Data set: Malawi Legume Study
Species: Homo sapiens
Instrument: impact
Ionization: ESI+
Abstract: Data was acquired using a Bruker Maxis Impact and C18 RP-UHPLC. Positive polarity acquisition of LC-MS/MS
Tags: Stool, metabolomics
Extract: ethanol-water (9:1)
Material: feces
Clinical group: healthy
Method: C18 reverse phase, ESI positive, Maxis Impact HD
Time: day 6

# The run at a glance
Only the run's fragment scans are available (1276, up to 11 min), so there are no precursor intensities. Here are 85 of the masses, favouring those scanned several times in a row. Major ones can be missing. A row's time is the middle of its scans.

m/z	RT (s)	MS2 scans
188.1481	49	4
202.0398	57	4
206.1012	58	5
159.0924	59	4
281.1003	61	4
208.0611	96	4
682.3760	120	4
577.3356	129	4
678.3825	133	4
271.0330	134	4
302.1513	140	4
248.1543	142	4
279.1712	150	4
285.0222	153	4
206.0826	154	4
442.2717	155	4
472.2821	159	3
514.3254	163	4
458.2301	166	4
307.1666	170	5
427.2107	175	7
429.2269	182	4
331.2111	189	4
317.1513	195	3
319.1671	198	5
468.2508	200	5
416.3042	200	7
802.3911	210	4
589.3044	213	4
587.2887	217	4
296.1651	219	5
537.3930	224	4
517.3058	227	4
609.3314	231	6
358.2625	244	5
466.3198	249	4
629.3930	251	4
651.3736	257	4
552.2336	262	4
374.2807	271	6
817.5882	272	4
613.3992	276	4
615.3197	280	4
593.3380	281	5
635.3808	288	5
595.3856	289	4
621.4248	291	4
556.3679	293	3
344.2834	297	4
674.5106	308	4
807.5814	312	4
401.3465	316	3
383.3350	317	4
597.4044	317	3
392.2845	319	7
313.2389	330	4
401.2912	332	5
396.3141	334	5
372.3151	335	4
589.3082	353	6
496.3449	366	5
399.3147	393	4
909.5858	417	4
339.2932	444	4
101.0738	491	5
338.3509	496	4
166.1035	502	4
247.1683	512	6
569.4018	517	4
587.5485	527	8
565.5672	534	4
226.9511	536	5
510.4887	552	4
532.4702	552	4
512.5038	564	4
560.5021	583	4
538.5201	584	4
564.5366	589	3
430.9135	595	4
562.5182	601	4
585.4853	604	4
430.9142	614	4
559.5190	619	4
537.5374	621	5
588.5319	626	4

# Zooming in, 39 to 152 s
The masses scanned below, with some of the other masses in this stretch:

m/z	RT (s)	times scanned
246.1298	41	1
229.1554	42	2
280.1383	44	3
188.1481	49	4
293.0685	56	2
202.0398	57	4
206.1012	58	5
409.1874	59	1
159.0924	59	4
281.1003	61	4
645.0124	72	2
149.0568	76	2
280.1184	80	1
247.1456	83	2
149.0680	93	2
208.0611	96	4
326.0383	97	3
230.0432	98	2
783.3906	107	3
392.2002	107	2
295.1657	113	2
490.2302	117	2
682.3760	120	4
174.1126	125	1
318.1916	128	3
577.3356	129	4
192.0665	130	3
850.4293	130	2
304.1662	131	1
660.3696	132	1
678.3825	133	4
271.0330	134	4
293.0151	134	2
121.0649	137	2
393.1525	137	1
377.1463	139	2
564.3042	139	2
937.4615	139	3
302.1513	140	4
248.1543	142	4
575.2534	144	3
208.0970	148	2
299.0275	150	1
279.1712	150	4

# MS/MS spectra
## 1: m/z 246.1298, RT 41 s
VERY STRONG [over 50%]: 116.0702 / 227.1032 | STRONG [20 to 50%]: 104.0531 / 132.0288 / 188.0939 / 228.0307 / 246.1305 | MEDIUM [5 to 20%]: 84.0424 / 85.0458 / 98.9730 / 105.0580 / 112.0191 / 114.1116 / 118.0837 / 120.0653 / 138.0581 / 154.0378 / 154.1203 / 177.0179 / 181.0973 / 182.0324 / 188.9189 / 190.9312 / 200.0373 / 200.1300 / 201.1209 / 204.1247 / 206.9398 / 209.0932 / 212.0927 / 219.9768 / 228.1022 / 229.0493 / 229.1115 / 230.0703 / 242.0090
By mass alone: 120.0653 C4H10NO3+. No confident formula. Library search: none.

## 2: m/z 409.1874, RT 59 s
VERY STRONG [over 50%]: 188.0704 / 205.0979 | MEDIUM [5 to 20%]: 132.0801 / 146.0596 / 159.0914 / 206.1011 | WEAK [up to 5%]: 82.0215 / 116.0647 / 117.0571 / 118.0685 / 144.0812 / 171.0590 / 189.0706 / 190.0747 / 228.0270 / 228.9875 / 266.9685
Ion formula C22H25N4O4+; adduct and structure open. (p = 1.00).
Assigned peaks: m/z 205.0979 C11H13N2O2+; m/z 189.0706 C15H9+; m/z 188.0704 C11H10NO2+; m/z 159.0914 C10H11N2+; m/z 146.0596 C9H8NO+; m/z 144.0812 C10H10N+; m/z 132.0801 C9H10N+

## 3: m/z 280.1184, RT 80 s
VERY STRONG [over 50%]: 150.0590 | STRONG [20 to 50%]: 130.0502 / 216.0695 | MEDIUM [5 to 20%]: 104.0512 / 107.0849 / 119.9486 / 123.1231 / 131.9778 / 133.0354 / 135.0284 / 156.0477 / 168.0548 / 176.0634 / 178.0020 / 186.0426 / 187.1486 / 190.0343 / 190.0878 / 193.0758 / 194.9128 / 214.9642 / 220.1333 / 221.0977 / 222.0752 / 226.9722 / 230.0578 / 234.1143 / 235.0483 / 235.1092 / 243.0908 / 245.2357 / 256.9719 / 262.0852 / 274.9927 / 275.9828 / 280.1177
Best ion formula, uncertain: C14H18NO5+.

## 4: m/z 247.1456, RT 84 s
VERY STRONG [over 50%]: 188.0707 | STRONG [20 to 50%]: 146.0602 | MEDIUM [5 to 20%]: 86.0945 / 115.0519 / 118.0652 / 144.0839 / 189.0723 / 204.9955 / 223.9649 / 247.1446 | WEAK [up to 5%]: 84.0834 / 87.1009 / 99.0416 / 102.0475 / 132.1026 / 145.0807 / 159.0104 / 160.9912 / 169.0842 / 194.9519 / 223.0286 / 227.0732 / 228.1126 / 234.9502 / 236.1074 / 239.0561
Ion formula C14H19N2O2+; adduct and structure open. (p = 0.92).
Assigned peaks: m/z 247.1446 C14H19N2O2+ (precursor); m/z 188.0707 C11H10NO2+ (C3H9N lost); m/z 146.0602 C9H8NO+ (C5H11NO lost); m/z 118.0652 C8H8N+ (C6H11NO2 lost)

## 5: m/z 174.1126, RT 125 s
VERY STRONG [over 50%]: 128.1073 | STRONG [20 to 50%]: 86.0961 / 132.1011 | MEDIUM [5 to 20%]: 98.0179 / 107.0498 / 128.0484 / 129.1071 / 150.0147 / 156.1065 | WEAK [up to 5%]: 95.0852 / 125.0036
[M+H]+ of C8H15NO3. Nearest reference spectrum N-acetyl-l-leucine, CC(=O)NC(CC(C)C)C(=O)O; the fit is partial, so an isomer is as likely. Could also be N-Acetyl-D-allo-isoleucine (CCC(C)C(NC(C)=O)C(=O)O).
Assigned peaks: m/z 132.1011 C6H14NO2+ (C2H2O lost); m/z 128.1073 C7H14NO+ (CH2O2 lost); m/z 86.0961 C5H12N+ (C3H4O3 lost)

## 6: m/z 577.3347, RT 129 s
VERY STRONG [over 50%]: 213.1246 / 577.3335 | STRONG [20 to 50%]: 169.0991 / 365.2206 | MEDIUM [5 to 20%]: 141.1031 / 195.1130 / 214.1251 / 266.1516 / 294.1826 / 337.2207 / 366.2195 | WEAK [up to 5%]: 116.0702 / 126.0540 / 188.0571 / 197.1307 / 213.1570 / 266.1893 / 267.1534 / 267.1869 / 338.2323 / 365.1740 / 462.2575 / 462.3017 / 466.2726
Likely formula C28H44N6O7 ([M+H]+, ion C28H45N6O7+). (p = 0.95).
Candidates for C28H44N6O7 [M+H]+, with the chance of each: CC(N)C(=O)N1CCCC1C(=O)N1CCCC1C(=O)NC(C(=O)N1CCCC1C(=O)N1CCCC1C(=O)O)C(C)C (in silico) (0.19); other (0.81)
Assigned peaks: m/z 577.3335 C28H45N6O7+ (precursor); m/z 466.2726 C27H36N3O4+; m/z 462.2575 C24H36N3O6+ (C4H9N3O lost); m/z 294.1826 C15H24N3O3+; m/z 266.1893 C19H24N+; m/z 213.1246 C10H17N2O3+; m/z 195.1130 C10H15N2O2+; m/z 141.1031 C7H13N2O+

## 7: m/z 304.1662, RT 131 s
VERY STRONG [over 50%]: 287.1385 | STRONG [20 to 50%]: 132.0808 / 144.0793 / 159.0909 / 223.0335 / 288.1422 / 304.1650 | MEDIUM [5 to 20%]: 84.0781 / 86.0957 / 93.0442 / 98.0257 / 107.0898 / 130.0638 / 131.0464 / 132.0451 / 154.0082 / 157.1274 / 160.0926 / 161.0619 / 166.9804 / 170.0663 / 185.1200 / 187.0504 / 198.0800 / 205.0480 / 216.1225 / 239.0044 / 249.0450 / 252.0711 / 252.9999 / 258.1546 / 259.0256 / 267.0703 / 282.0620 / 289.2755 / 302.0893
Likely formula C16H21N3O3 ([M+H]+, ion C16H22N3O3+). (p = 0.81).
Candidates for C16H21N3O3 [M+H]+, with the chance of each: tryptophylvaline, CC(C)C(NC(=O)C(N)Cc1c[nH]c2ccccc12)C(=O)O (0.39); CCOC(=O)CCNC(=O)C(N)Cc1c[nH]c2ccccc12 (0.04); CCCC(NC(=O)C(N)Cc1c[nH]c2ccccc12)C(=O)O (in silico) (0.04); CCCN(CC(=O)O)C(=O)C(N)Cc1c[nH]c2ccccc12 (0.03); other (0.50)
Assigned peaks: m/z 304.1650 C16H22N3O3+ (precursor); m/z 287.1385 C16H19N2O3+ (NH3 lost); m/z 187.0504 C10H7N2O2+ (C6H15NO lost); m/z 159.0909 C10H11N2+ (C6H11NO3 lost); m/z 132.0808 C9H10N+ (C7H12N2O3 lost); m/z 132.0451 C8H6NO+ (C8H16N2O2 lost); m/z 131.0464 C4H7N2O3+ (C12H15N lost); m/z 93.0442 C5H5N2+; m/z 86.0957 C5H12N+

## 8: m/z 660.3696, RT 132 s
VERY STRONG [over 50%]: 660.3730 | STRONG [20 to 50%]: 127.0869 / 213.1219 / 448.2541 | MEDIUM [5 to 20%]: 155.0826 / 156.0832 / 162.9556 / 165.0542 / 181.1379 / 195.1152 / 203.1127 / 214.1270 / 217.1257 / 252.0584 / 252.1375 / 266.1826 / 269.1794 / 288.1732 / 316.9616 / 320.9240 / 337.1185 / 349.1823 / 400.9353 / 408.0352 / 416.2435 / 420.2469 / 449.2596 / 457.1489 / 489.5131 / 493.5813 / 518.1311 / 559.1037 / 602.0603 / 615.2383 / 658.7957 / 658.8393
Likely formula C32H49N7O8 ([M+H]+, ion C32H50N7O8+). (p = 0.85). Class: Polypeptides. A better scan would help confirm this.
Candidates for C32H49N7O8 [M+H]+, with the chance of each: CC(C)C(NC(=O)C1CCCN1C(=O)C1CCCN1C(=O)C1CCCN1C(=O)CN)C(=O)N1CCCC1C(=O)N1CCCC1C(=O)O (in silico) (0.12); other (0.88)
Assigned peaks: m/z 660.3730 C32H50N7O8+ (precursor); m/z 288.1732 C21H22N+; m/z 266.1826 C9H24N5O4+; m/z 252.1375 C17H18NO+; m/z 252.0584 C5H10N5O7+; m/z 165.0542 C9H9O3+; m/z 155.0826 C7H11N2O2+; m/z 127.0869 C6H11N2O+

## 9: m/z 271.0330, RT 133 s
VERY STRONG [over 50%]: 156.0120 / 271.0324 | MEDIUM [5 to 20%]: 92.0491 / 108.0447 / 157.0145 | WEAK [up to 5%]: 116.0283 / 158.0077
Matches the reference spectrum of sulfamethizole. Formula C9H10N4O2S2, ion [M+H]+, structure Cc1nnc(NS(=O)(=O)c2ccc(N)cc2)s1.
Assigned peaks: m/z 271.0324 C9H11N4O2S2+ (precursor); m/z 156.0120 C6H6NO2S+ (C3H5N3S lost); m/z 116.0283 C3H6N3S+ (C6H5NO2S lost); m/z 108.0447 C6H6NO+ (C3H5N3OS2 lost); m/z 92.0491 C6H6N+ (C3H5N3O2S2 lost)

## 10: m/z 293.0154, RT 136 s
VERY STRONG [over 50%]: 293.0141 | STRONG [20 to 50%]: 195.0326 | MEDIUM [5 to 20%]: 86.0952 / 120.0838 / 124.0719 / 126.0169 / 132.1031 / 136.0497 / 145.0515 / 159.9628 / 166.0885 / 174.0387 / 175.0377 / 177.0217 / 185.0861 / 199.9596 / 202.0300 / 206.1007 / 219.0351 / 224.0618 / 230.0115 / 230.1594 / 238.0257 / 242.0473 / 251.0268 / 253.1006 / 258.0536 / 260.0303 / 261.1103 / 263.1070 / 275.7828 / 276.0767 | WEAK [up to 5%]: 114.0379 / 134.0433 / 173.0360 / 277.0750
Appears at about the same time as scan 9, and the two masses fit one molecule, C9H10N4O2S2, as [M+H]+ there and [M+Na]+ here. So this ion is probably C9H10N4NaO2S2+.

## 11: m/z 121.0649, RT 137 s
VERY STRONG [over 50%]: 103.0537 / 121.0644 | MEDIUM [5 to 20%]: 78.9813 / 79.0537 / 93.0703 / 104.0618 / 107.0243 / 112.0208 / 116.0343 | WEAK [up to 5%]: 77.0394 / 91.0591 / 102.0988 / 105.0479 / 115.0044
Ion formula C8H9O+; adduct and structure open. (p = 1.00).
Assigned peaks: m/z 121.0644 C8H9O+ (precursor); m/z 103.0537 C8H7+ (H2O lost); m/z 93.0703 C7H9+ (CO lost); m/z 79.0537 C6H7+ (C2H2O lost); m/z 77.0394 C6H5+ (C2H4O lost)

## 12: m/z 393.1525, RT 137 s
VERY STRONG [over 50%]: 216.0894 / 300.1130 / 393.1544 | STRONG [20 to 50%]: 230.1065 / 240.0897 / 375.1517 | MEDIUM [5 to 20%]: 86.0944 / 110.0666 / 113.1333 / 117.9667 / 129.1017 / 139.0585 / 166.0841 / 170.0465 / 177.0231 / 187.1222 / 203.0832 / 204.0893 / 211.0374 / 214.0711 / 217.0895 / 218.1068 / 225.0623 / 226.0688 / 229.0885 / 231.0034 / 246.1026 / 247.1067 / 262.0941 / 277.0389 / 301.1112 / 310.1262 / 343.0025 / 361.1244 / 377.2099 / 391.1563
Best ion formula, uncertain: C16H21N6O6+. A better scan would help confirm this. (p = 0.71).
Candidates for C16H20N6O6 [M+H]+, with the chance of each: COC(=O)NC(C(=O)OC)C(O)Cc1c(C)nc2n(C)c3nc[nH]c3c(=O)n12 (0.31); other (0.69)
Assigned peaks: m/z 393.1544 C16H21N6O6+ (precursor); m/z 361.1244 C15H17N6O5+ (CH4O lost); m/z 262.0941 C11H12N5O3+ (C5H9NO3 lost); m/z 247.1067 C13H15N2O3+ (C3H6N4O3 lost); m/z 225.0623 C8H9N4O4+ (C8H12N2O2 lost); m/z 203.0832 C11H11N2O2+ (C5H10N4O4 lost); m/z 187.1222 C12H15N2+; m/z 129.1017 C6H13N2O+; m/z 113.1333 C8H17+

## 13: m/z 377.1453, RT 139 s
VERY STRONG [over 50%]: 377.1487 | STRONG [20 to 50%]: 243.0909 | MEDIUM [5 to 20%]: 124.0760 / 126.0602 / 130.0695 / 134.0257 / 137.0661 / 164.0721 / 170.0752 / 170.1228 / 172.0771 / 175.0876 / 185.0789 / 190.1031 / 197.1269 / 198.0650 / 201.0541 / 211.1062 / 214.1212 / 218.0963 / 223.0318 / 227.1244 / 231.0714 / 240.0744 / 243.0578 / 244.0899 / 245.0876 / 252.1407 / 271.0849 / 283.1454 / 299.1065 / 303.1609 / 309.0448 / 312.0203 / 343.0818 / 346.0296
Ion formula C17H21N4O6+; adduct and structure open. A better scan would help confirm this.

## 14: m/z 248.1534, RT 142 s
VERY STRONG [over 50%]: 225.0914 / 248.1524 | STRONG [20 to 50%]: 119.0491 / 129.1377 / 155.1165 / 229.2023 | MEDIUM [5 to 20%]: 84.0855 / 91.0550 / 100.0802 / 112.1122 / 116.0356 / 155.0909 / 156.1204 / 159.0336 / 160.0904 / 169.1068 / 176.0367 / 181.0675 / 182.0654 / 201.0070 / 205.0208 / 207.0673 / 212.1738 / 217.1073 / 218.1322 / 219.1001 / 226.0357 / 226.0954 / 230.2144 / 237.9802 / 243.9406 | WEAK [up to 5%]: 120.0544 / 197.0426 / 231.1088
By mass alone: 129.1377 C7H17N2+, 112.1122 C7H14N+. No confident formula. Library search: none.

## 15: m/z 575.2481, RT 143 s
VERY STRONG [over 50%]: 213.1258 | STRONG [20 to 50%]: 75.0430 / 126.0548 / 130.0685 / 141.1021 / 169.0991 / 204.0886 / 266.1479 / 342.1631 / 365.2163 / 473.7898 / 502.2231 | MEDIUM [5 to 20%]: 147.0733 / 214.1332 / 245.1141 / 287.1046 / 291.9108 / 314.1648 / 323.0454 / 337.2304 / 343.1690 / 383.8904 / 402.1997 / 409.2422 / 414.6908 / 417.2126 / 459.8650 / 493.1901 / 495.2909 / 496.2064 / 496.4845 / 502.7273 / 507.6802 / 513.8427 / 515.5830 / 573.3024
Losses from the precursor: SO3 to 495.2909. By mass alone: 75.0430 C3H7O2+. No confident formula. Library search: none.

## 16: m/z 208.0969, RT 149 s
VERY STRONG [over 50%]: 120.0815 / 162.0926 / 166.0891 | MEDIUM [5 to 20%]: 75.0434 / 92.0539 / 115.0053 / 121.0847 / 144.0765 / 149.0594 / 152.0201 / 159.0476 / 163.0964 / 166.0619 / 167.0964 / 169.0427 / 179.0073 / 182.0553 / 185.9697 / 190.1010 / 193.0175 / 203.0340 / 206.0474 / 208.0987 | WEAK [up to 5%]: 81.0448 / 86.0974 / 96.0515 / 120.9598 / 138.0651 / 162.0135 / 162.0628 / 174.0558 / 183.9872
Likely formula C11H13NO3 ([M+H]+, ion C11H14NO3+). A better scan would help confirm this. (p = 0.87).
Candidates for C11H13NO3 [M+H]+, with the chance of each: N-acetylphenylalanine, CC(=O)NC(Cc1ccccc1)C(=O)O (0.26); other (0.74)
Assigned peaks: m/z 208.0987 C11H14NO3+ (precursor); m/z 174.0558 C10H8NO2+; m/z 162.0926 C10H12NO+ (CH2O2 lost); m/z 149.0594 C9H9O2+ (C2H5NO lost); m/z 120.0815 C8H10N+ (C3H4O3 lost); m/z 75.0434 C3H7O2+ (C8H7NO lost)

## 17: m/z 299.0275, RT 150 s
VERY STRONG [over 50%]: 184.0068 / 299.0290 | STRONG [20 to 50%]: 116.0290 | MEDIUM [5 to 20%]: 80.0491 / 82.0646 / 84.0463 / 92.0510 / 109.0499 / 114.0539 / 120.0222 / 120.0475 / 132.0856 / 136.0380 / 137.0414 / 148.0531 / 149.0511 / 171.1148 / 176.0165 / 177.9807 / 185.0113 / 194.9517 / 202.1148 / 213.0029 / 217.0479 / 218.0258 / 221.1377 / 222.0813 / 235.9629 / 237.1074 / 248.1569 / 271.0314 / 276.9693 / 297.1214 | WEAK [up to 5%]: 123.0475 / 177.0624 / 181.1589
Likely formula C10H10N4O3S2 ([M+H]+, ion C10H11N4O3S2+). (p = 0.82). Class: Benzene and substituted derivatives.
Candidates for C10H10N4O3S2 [M+H]+, with the chance of each: Cc1nnc(NS(=O)(=O)c2ccc(NC=O)cc2)s1 (in silico) (0.13); 4-[(5-methyl-1,3,4-thiadiazol-2-yl)sulfamoyl]benzamide, Cc1nnc(NS(=O)(=O)c2ccc(C(N)=O)cc2)s1 (0.06); other (0.81)
Assigned peaks: m/z 299.0290 C10H11N4O3S2+ (precursor); m/z 271.0314 C9H11N4O2S2+ (CO lost); m/z 184.0068 C7H6NO3S+ (C3H5N3S lost); m/z 176.0165 C9H6NOS+ (CH5N3O2S lost); m/z 137.0414 C8H9S+ (C2H2N4O3S lost); m/z 109.0499 C4H5N4+ (C6H6O3S2 lost); m/z 82.0646 C5H8N+; m/z 80.0491 C5H6N+

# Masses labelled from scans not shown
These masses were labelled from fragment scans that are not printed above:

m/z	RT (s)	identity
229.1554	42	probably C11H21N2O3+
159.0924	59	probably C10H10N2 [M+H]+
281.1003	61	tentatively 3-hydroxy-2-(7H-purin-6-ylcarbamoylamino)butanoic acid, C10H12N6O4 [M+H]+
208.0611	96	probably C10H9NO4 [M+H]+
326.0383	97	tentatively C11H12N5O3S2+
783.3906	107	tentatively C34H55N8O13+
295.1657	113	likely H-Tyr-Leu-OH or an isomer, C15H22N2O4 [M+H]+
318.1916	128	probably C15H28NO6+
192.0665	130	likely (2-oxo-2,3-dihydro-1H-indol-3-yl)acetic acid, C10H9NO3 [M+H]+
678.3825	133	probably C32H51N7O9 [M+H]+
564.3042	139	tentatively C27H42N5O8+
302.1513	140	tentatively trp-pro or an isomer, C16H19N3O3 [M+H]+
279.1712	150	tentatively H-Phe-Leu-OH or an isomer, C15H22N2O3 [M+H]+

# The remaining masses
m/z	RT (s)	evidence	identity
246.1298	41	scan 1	unknown
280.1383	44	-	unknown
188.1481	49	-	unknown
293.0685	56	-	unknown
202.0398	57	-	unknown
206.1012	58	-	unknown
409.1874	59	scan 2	C22H25N4O4+
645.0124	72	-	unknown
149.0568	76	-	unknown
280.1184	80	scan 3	tentatively C14H18NO5+
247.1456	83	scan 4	C14H19N2O2+
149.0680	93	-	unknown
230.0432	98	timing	probably [M+Na]+ of the molecule that gives 208.0611 (C10H9NO4)
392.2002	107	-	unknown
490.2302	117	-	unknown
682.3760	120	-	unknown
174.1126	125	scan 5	tentatively N-acetyl-l-leucine or an isomer, C8H15NO3 [M+H]+
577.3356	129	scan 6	probably C28H44N6O7 [M+H]+
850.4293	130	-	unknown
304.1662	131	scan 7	probably C16H21N3O3 [M+H]+
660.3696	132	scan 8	probably C32H49N7O8 [M+H]+
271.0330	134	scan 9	putatively sulfamethizole, C9H10N4O2S2 [M+H]+, often an added standard
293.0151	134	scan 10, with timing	probably [M+Na]+ of the molecule that gives 271.0330 (putatively sulfamethizole), often an added standard
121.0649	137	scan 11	C8H9O+
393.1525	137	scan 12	tentatively C16H21N6O6+
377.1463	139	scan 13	probably C17H21N4O6+
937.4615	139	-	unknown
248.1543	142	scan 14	unknown
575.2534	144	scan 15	unknown
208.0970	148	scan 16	probably C11H13NO3 [M+H]+
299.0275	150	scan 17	probably C10H10N4O3S2 [M+H]+

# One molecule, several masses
- At 96 s, 2 masses probably come from one molecule, C10H9NO4: 208.0611 [M+H]+ and 230.0432 [M+Na]+.
- At 134 s, 2 masses probably come from one molecule, putatively sulfamethizole (C9H10N4O2S2), often an added standard: 271.0330 [M+H]+ and 293.0151 [M+Na]+.